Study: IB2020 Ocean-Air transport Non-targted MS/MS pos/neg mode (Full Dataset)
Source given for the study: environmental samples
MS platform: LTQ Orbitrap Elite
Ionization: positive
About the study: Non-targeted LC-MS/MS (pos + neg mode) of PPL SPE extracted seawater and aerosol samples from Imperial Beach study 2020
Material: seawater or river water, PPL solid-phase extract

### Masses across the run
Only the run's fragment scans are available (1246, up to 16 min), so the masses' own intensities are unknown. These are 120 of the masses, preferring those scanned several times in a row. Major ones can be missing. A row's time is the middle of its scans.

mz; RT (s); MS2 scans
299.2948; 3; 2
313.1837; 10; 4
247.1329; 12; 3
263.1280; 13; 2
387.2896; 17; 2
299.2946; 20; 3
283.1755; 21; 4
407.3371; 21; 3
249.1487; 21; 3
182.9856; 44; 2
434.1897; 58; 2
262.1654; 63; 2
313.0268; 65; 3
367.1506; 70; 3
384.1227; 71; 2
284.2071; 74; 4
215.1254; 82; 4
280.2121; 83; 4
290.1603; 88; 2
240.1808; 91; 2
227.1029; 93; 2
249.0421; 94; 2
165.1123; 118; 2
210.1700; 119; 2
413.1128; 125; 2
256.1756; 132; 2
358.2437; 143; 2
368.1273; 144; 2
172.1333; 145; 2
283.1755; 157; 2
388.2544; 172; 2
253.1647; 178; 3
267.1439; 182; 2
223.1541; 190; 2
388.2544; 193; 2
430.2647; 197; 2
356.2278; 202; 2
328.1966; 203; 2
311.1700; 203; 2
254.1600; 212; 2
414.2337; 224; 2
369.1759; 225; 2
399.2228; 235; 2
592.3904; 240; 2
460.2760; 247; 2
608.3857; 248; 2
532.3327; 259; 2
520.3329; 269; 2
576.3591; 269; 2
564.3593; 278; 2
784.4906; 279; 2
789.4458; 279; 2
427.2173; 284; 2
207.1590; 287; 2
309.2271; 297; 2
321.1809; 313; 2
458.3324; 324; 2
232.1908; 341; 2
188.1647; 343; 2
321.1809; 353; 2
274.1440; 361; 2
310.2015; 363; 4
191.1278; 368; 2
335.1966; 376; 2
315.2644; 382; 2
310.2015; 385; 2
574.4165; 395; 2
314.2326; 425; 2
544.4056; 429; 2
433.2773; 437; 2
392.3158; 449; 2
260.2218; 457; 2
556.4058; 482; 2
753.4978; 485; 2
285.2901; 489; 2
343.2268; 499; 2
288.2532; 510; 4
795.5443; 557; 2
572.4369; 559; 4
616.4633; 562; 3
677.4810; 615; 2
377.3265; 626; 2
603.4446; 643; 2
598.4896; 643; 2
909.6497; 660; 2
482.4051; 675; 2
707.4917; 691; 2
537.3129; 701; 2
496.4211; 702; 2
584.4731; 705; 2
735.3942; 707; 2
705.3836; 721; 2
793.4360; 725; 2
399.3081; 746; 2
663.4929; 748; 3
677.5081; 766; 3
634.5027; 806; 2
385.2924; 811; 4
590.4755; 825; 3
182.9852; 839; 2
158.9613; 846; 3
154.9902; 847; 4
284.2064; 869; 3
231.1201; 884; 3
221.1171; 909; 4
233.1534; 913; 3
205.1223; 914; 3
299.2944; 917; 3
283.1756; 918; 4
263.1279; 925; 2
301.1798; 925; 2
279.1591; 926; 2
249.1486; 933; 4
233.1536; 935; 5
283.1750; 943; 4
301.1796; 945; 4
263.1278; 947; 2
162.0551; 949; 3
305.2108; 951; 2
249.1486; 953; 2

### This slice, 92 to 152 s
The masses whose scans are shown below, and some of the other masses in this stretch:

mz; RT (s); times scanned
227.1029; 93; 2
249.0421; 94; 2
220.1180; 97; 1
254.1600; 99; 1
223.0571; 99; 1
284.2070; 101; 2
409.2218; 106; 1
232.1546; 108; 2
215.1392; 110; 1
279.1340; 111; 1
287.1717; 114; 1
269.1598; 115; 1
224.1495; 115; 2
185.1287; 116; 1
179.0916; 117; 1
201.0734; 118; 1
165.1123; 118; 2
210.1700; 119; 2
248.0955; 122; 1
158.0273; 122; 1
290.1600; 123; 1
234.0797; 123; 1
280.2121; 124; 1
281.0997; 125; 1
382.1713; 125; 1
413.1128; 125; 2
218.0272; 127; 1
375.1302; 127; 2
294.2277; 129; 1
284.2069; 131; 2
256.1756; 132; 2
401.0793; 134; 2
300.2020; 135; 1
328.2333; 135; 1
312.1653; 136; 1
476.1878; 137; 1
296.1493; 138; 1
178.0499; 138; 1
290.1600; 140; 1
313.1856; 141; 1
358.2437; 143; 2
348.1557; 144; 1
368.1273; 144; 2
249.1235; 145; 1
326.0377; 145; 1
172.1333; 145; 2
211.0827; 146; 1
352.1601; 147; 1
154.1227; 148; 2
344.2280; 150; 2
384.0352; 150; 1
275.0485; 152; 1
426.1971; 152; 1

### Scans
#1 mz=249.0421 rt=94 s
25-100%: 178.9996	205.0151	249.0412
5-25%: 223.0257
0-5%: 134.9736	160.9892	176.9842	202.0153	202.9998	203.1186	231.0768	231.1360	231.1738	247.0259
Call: Reads as iron adduct ion (FeC8H17O5+). Estimated probability 0.78.

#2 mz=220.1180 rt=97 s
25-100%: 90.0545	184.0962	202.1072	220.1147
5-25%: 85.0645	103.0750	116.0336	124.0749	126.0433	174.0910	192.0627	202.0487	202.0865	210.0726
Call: Likely pantothenic acid, CC(C)(CO)C(O)C(=O)NCCC(=O)O (C9H17NO5, [M+H]+). Estimated probability 0.88.
Ranked candidates for C9H17NO5 [M+H]+: pantothenic acid, CC(C)(CO)C(O)C(=O)NCCC(=O)O, p=88% | other, p=12%
Peak formulas, by exact mass: 85.0645 C5H9O+ | 90.0545 C3H8NO2+ | 103.0750 C5H11O2+ | 116.0336 C4H6NO3+ | 124.0749 C7H10NO+ | 184.0962 C9H14NO3+ (loss of 2 H2O) | 202.1072 C9H16NO4+ (loss of H2O) | 220.1147 precursor

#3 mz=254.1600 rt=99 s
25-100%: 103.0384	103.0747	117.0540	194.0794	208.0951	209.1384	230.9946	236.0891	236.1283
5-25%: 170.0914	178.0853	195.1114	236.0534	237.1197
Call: Ion formula C10H24NO6+; adduct and structure open. A better scan would help confirm this.

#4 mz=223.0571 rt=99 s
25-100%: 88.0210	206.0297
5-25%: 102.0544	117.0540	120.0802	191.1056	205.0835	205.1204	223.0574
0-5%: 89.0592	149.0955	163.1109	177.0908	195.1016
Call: Precursor loses NH3 to 206.0297. Ranked ion formulas (unconfirmed): C7H15N2O2S2+, score 0.85. The first would be C7H14N2O2S2 as [M+H]+. Under C7H15N2O2S2+: peaks explained: 206.0297 C7H12NO2S2+, 102.0544 C4H8NO2+, 88.0210 C3H6NS+.

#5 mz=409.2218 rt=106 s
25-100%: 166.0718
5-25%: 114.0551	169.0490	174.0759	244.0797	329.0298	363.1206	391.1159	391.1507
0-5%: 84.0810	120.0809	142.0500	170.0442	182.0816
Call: Small ions: 169.0490 C8H9O4+, 166.0718 C6H8N5O+.

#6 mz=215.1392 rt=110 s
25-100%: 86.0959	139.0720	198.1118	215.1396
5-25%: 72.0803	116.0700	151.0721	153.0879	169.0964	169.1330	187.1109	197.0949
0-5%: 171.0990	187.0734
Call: C10H19N2O3+; most likely C10H18N2O3 as [M+H]+. No structure assigned. Estimated probability 0.84.
Peak formulas, by exact mass: 72.0803 C4H10N+ | 86.0959 C5H12N+ | 116.0700 C5H10NO2+ (loss of C5H9NO) | 169.0964 C8H13N2O2+ (loss of C2H6O) | 169.1330 C9H17N2O+ (loss of CH2O2) | 198.1118 C10H16NO3+ (loss of NH3) | 215.1396 precursor

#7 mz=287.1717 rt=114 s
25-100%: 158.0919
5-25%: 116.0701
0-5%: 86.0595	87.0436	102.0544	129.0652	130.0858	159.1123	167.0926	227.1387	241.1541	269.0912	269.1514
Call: C12H23N4O4+; most likely C12H22N4O4 as [M+H]+. No structure assigned. Estimated probability 0.76.
Peak formulas, by exact mass: 116.0701 C5H10NO2+ | 158.0919 C6H12N3O2+

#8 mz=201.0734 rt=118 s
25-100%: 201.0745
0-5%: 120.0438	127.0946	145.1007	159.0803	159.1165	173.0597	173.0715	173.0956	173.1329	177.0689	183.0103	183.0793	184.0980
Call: Not annotated.

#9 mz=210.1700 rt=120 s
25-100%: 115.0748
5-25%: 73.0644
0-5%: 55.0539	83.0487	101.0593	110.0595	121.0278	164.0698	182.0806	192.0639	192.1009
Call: Tentative composition C9H24NO4+. Another ion of the same compound would help confirm this. Estimated probability 0.80.
Peak formulas, by exact mass: 73.0644 C4H9O+ | 115.0748 C6H11O2+

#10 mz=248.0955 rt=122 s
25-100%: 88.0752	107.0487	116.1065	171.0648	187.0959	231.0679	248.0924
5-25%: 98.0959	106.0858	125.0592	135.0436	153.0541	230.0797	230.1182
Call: Tentative composition C10H18NO4S+. Estimated probability 0.77.
Peak formulas, by exact mass: 107.0487 C7H7O+ | 125.0592 C7H9O2+ | 135.0436 C8H7O2+ | 153.0541 C8H9O3+ | 171.0648 C8H11O4+ (loss of C2H7NS) | 187.0959 C9H15O4+ (loss of CH3NS) | 231.0679 C10H15O4S+ (loss of NH3) | 248.0924 precursor

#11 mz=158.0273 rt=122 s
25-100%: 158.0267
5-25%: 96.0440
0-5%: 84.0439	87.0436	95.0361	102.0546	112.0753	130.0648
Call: Ion formula C6H8NO2S+; adduct and structure open. Estimated probability 0.96.
Ranked candidates for C6H7NO2S [M+H]+: 2-methylsulfonylpyridine, CS(=O)(=O)c1ccccn1, p=36% | other, p=64%
Peak formulas, by exact mass: 84.0439 C4H6NO+ (loss of C2H2OS) | 87.0436 C4H7O2+ (loss of C2HNS) | 95.0361 C5H5NO+• | 96.0440 C5H6NO+ (loss of CH2OS) | 158.0267 precursor

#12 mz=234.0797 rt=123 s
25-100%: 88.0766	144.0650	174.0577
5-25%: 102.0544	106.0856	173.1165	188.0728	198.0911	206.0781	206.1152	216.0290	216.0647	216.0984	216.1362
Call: Tentative composition C9H16NO4S+. Estimated probability 0.81.
Ranked candidates for C9H15NO4S [M+H]+: 2-(diacetylamino)-4-methylsulfanylbutanoic acid, CSCCC(C(=O)O)N(C(C)=O)C(C)=O, p=10% | other, p=90%
Peak formulas, by exact mass: 102.0544 C4H8NO2+ | 106.0856 C4H12NO2+ | 144.0650 C6H10NO3+ (loss of C3H6OS) | 174.0577 C7H12NO2S+ (loss of C2H4O2) | 188.0728 C8H14NO2S+ (loss of CH2O2)

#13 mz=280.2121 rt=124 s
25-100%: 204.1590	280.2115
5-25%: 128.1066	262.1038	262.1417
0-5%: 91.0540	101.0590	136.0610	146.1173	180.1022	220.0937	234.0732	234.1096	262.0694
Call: C13H30NO5+; most likely C13H29NO5 as [M+H]+. No structure assigned. A better scan would help confirm this. Estimated probability 0.80.
Peak formulas, by exact mass: 91.0540 C7H7+ | 128.1066 C7H14NO+ | 146.1173 C7H16NO2+ | 204.1590 C10H22NO3+ (loss of C3H8O2) | 280.2115 precursor

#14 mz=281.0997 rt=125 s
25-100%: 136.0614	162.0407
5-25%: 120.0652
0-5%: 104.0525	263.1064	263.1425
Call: [M+H]+ of C10H12N6O4; best candidate, uncertain: 3-hydroxy-2-(7H-purin-6-ylcarbamoylamino)butanoic acid, CC(O)C(NC(=O)Nc1ncnc2nc[nH]c12)C(=O)O. Estimated probability 0.66.
Ranked candidates for C10H12N6O4 [M+H]+: 3-hydroxy-2-(7H-purin-6-ylcarbamoylamino)butanoic acid, CC(O)C(NC(=O)Nc1ncnc2nc[nH]c12)C(=O)O, p=66% | other, p=34%
Peak formulas, by exact mass: 120.0652 C4H10NO3+ | 136.0614 C5H6N5+ | 162.0407 C6H4N5O+

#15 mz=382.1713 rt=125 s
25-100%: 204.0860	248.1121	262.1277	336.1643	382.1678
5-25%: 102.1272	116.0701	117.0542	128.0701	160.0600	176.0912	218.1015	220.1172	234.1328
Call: Ion formula C15H28NO10+; adduct and structure open. Estimated probability 1.00.
Peak formulas, by exact mass: 102.1272 C6H16N+ | 116.0701 C5H10NO2+ | 117.0542 C5H9O3+ | 128.0701 C6H10NO2+ | 160.0600 C6H10NO4+ | 176.0912 C7H14NO4+ | 204.0860 C8H14NO5+ | 218.1015 C9H16NO5+ | 220.1172 C9H18NO5+ | 234.1328 C10H20NO5+ | 248.1121 C10H18NO6+ | 262.1277 C11H20NO6+ | 336.1643 C14H26NO8+ (loss of CH2O2) | 382.1678 precursor

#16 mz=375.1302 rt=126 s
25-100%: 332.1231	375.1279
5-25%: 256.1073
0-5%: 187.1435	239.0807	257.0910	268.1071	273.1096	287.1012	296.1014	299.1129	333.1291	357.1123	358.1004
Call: C17H19N4O6+; most likely C17H18N4O6 as [M+H]+. No structure assigned. Estimated probability 0.86.
Peak formulas, by exact mass: 239.0807 C14H11N2O2+ | 256.1073 C14H14N3O2+ | 299.1129 C15H15N4O3+ (loss of C2H4O3) | 332.1231 C16H18N3O5+ (loss of HNCO) | 375.1279 precursor

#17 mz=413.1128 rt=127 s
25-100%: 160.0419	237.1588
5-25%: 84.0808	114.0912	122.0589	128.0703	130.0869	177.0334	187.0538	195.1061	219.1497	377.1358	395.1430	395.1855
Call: Small ions: 128.0703 C6H10NO2+, 114.0912 C6H12NO+, 84.0808 C5H10N+.

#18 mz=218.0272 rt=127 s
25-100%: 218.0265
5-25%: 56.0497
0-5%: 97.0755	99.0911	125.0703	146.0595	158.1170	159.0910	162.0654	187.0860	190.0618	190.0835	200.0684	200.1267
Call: No confident match or formula.

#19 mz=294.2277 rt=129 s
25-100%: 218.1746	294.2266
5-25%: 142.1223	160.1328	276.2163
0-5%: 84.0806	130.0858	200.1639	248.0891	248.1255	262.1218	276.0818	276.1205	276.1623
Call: C14H32NO5+; most likely C14H31NO5 as [M+H]+. No structure assigned. Estimated probability 0.97.
Ranked candidates for C14H31NO5 [M+H]+: CC(O)COCCN(CC(C)O)CC(C)OCC(C)O, p=18% | other, p=82%
Peak formulas, by exact mass: 130.0858 C6H12NO2+ | 142.1223 C8H16NO+ | 160.1328 C8H18NO2+ | 218.1746 C11H24NO3+ (loss of C3H8O2) | 276.2163 C14H30NO4+ (loss of H2O) | 294.2266 precursor

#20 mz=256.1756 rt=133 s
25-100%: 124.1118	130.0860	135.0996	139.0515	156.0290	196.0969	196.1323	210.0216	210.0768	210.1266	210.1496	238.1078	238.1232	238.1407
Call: Tentative composition C10H26NO6+. Another ion of the same compound would help confirm this.

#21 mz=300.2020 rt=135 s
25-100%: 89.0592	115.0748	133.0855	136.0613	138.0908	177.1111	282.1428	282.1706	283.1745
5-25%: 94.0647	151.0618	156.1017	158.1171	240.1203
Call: Tentative composition C12H30NO7+. Estimated probability 0.78.
Peak formulas, by exact mass: 89.0592 C4H9O2+ | 115.0748 C6H11O2+ | 133.0855 C6H13O3+ | 156.1017 C8H14NO2+ | 158.1171 C8H16NO2+ | 283.1745 C12H27O7+ (loss of NH3)

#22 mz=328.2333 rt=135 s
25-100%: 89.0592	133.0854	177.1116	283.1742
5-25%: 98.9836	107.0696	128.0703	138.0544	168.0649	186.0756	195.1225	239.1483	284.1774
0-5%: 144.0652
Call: [M+NH4]+ of C14H30O7; best candidate, uncertain: CCOCCOCCOCCOCCOCCOCCO. Estimated probability 0.60.
Ranked candidates for C14H30O7 [M+NH4]+: CCOCCOCCOCCOCCOCCOCCO, p=60% | other, p=40%
Peak formulas, by exact mass: 89.0592 C4H9O2+ | 107.0696 C4H11O3+ | 133.0854 C6H13O3+ | 177.1116 C8H17O4+ | 195.1225 C8H19O5+ | 239.1483 C10H23O6+ (loss of C4H11NO) | 283.1742 C12H27O7+ (loss of C2H7N)

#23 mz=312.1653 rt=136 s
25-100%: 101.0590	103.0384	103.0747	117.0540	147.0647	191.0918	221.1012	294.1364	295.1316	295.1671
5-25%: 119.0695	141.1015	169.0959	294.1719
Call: C12H26NO8+; most likely C12H22O8 as [M+NH4]+. No structure assigned. Estimated probability 0.72.
Ranked candidates for C12H22O8 [M+NH4]+: CCOC(=O)COCCOCCOCCOCC(=O)O, p=7% | COC(=O)CCOCCOCCOCCOCC(=O)O, p=3% | other, p=90%
Peak formulas, by exact mass: 101.0590 C5H9O2+ | 103.0384 C4H7O3+ | 103.0747 C5H11O2+ | 117.0540 C5H9O3+ | 119.0695 C5H11O3+ | 147.0647 C6H11O4+ | 221.1012 C9H17O6+ (loss of C3H9NO2)

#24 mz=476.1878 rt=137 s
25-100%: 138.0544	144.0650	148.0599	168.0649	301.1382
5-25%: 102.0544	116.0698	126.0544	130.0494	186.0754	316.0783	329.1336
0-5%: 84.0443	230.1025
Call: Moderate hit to (anNAM)-Ae, CC(=O)NC1C2OCC(O2)C(O)C1OC(C)C(=O)NC(C)C(=O)NC(CCC(=O)O)C(=O)O; C19H29N3O11 as [M+H]+. The formula is firmer than the structure.
Peak formulas, by exact mass: 102.0544 C4H8NO2+ | 116.0698 C5H10NO2+ | 126.0544 C6H8NO2+ | 130.0494 C5H8NO3+ | 138.0544 C7H8NO2+ | 144.0650 C6H10NO3+ | 148.0599 C5H10NO4+ | 168.0649 C8H10NO3+ | 186.0754 C8H12NO4+ | 301.1382 C13H21N2O6+ | 329.1336 C14H21N2O7+

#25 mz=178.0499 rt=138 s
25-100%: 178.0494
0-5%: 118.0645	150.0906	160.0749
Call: Tentative composition C9H8NO3+. Possibly formed in the source.

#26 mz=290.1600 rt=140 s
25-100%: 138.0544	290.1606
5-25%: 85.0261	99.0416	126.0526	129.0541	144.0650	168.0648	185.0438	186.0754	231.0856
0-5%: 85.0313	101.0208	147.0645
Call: Precursor loses C3H9N to 231.0856. Small ions: 147.0645 C6H11O4+, 144.0650 C6H10NO3+, 129.0541 C6H9O3+.

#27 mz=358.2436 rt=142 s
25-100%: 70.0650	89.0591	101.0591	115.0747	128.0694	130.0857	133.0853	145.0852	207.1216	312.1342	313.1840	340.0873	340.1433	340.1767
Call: Tentative composition C15H36NO8+. A better scan would help confirm this. Estimated probability 0.83.
Peak formulas, by exact mass: 89.0591 C4H9O2+ | 101.0591 C5H9O2+ | 115.0747 C6H11O2+ | 133.0853 C6H13O3+ | 145.0852 C7H13O3+ | 313.1840 C13H29O8+ (loss of C2H7N)

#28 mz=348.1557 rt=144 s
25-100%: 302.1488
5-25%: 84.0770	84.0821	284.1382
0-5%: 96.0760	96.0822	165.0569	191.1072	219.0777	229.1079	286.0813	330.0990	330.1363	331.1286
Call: Precursor loses CH2O2 to 302.1488, CH2O2 + H2O to 284.1382. Ranked ion formulas (unconfirmed): C17H22N3O5+, score 0.95. The first would be C17H21N3O5 as [M+H]+. Under C17H22N3O5+: peaks explained: 302.1488 C16H20N3O3+, 284.1382 C16H18N3O2+.

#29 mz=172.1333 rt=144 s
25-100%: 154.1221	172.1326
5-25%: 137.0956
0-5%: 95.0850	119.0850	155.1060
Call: [M+H]+, C9H17NO2, NCC1(CC(=O)O)CCCCC1, gabapentin [level 2].
Peak formulas, by exact mass: 95.0850 C7H11+ (loss of C2H7NO2) | 119.0850 C9H11+ (loss of 2 H2O + NH3) | 137.0956 C9H13O+ (loss of H2O + NH3) | 154.1221 C9H16NO+ (loss of H2O) | 155.1060 C9H15O2+ (loss of NH3) | 172.1326 precursor

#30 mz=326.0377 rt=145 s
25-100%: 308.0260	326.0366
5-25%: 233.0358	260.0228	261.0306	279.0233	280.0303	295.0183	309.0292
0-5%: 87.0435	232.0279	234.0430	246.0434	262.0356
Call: Likely Urothion, CSc1c(C(O)CO)sc2nc3nc(N)[nH]c(=O)c3nc12 (C11H11N5O3S2, [M+H]+). Estimated probability 0.77. Class: Pteridines and derivatives.
Ranked candidates for C11H11N5O3S2 [M+H]+: Urothion, CSc1c(C(O)CO)sc2nc3nc(N)[nH]c(=O)c3nc12, p=77% | other, p=23%
Peak formulas, by exact mass: 232.0279 C9H6N5OS+ (loss of C2H6O2S) | 233.0358 C9H7N5OS+• | 246.0434 C10H8N5OS+ (loss of CH4O2S) | 260.0228 C10H6N5O2S+ | 261.0306 C10H7N5O2S+• | 280.0303 C10H10N5OS2+ (loss of CH2O2) | 295.0183 C10H9N5O2S2+• | 308.0260 C11H10N5O2S2+ (loss of H2O) | 326.0366 precursor

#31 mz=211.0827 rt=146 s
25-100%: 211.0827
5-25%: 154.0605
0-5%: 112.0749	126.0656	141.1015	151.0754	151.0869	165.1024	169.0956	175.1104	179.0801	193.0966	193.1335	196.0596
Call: C8H11N4O3+; most likely C8H10N4O3 as [M+H]+. No structure assigned.

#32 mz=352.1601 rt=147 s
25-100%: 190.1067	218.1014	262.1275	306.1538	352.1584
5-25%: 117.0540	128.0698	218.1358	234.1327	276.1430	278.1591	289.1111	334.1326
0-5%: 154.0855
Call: C14H26NO9+; most likely C14H25NO9 as [M+H]+. No structure assigned. Estimated probability 0.80.
Peak formulas, by exact mass: 117.0540 C5H9O3+ | 128.0698 C6H10NO2+ | 154.0855 C8H12NO2+ | 190.1067 C8H16NO4+ | 218.1014 C9H16NO5+ | 234.1327 C10H20NO5+ | 262.1275 C11H20NO6+ (loss of C3H6O3) | 276.1430 C12H22NO6+ (loss of C2H4O3) | 278.1591 C12H24NO6+ (loss of C2H2O3) | 306.1538 C13H24NO7+ (loss of CH2O2) | 352.1584 precursor

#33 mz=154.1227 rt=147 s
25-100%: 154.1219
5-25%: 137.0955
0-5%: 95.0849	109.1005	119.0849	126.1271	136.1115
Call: Appears at about the same time as scan 29, and together they fit one molecule, C9H17NO2, as [M+H]+ there and [M+H-H2O]+ here. That would make the ion C9H16NO+.
Peak formulas, by exact mass: 109.1005 C8H13+ (loss of CH3NO) | 119.0849 C9H11+ (loss of H2O + NH3) | 126.1271 C8H16N+ (loss of CO) | 136.1115 C9H14N+ (loss of H2O) | 137.0955 C9H13O+ (loss of NH3) | 154.1219 precursor

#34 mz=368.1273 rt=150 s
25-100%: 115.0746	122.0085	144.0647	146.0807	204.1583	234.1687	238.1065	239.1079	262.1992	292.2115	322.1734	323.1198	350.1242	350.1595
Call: Ion formula C16H22N3O5S+; adduct and structure open. A better scan would help confirm this.

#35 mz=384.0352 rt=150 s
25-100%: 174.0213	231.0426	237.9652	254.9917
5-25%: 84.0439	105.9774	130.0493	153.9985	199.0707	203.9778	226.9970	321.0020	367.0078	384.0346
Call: Tentative composition C11H18N3O6S3+. Estimated probability 0.69.
Ranked candidates for C11H19N3O7S3 [M+H-H2O]+: NC(CCC(=O)NC(CSSSCC(N)C(=O)O)C(=O)O)C(=O)O (in silico), p=9% | NC(CSSSCC(N)C(=O)NC(CCC(=O)O)C(=O)O)C(=O)O (in silico), p=8% | other, p=83%
Peak formulas, by exact mass: 84.0439 C4H6NO+ | 130.0493 C5H8NO3+ | 153.9985 C3H8NO2S2+ | 174.0213 C6H8NO3S+ | 199.0707 C8H11N2O4+ | 203.9778 C6H6NO3S2+ | 226.9970 C5H11N2O2S3+ | 231.0426 C8H11N2O4S+ | 237.9652 C6H8NO3S3+ | 254.9917 C6H11N2O3S3+ | 321.0020 C10H13N2O4S3+ (loss of CH5NO2) | 367.0078 C11H15N2O6S3+ (loss of NH3) | 384.0346 precursor

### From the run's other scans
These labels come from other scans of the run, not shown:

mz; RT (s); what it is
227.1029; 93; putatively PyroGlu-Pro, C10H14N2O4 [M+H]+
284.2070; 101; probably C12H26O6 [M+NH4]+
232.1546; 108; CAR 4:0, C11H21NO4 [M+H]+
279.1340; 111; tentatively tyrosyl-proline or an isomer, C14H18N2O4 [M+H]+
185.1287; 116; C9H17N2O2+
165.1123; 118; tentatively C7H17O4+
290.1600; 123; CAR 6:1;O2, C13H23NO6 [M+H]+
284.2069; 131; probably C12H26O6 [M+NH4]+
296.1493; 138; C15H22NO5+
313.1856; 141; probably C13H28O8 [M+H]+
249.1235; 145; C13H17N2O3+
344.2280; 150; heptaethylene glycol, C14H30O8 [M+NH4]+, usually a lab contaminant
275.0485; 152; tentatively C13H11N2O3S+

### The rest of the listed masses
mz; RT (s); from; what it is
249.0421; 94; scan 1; probably an iron adduct ion
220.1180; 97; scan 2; likely pantothenic acid, C9H17NO5 [M+H]+
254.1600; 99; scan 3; probably C10H24NO6+
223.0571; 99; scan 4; unknown
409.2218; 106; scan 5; unknown
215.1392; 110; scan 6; probably C10H18N2O3 [M+H]+
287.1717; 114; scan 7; probably C12H22N4O4 [M+H]+
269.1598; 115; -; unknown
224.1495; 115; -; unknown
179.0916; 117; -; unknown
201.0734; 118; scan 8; unknown
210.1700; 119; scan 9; tentatively C9H24NO4+
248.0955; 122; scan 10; tentatively C10H18NO4S+
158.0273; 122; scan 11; C6H8NO2S+
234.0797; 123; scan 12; tentatively C9H16NO4S+
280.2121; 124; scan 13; probably C13H29NO5 [M+H]+
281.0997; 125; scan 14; tentatively 3-hydroxy-2-(7H-purin-6-ylcarbamoylamino)butanoic acid, C10H12N6O4 [M+H]+
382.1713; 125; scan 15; C15H28NO10+
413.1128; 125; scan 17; unknown
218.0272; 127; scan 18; unknown
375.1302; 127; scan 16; probably C17H18N4O6 [M+H]+
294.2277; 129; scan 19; probably C14H31NO5 [M+H]+
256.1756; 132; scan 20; tentatively C10H26NO6+, in a PEG-type series, so probably a contaminant
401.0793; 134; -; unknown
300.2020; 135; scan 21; tentatively C12H30NO7+, in a PEG-type series, so probably a contaminant
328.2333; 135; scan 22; tentatively CCOCCOCCOCCOCCOCCOCCO, C14H30O7 [M+NH4]+, usually a lab contaminant
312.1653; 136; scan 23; probably C12H22O8 [M+NH4]+
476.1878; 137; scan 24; tentatively (anNAM)-Ae or an isomer, C19H29N3O11 [M+H]+
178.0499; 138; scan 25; tentatively C9H8NO3+
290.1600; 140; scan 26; unknown
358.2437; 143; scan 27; tentatively C15H36NO8+
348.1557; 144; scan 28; unknown
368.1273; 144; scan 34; probably C16H22N3O5S+
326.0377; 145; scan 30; likely Urothion, C11H11N5O3S2 [M+H]+
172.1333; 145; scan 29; putatively gabapentin, C9H17NO2 [M+H]+
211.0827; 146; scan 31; probably C8H10N4O3 [M+H]+
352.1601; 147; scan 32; probably C14H25NO9 [M+H]+
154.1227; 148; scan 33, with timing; probably [M+H-H2O]+ of the molecule that gives 172.1333 (putatively gabapentin)
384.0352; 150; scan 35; tentatively C11H18N3O6S3+
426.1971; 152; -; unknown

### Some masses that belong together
- At 145 s, 2 masses probably come from one molecule, putatively gabapentin (C9H17NO2): 172.1333 [M+H]+ and 154.1227 [M+H-H2O]+.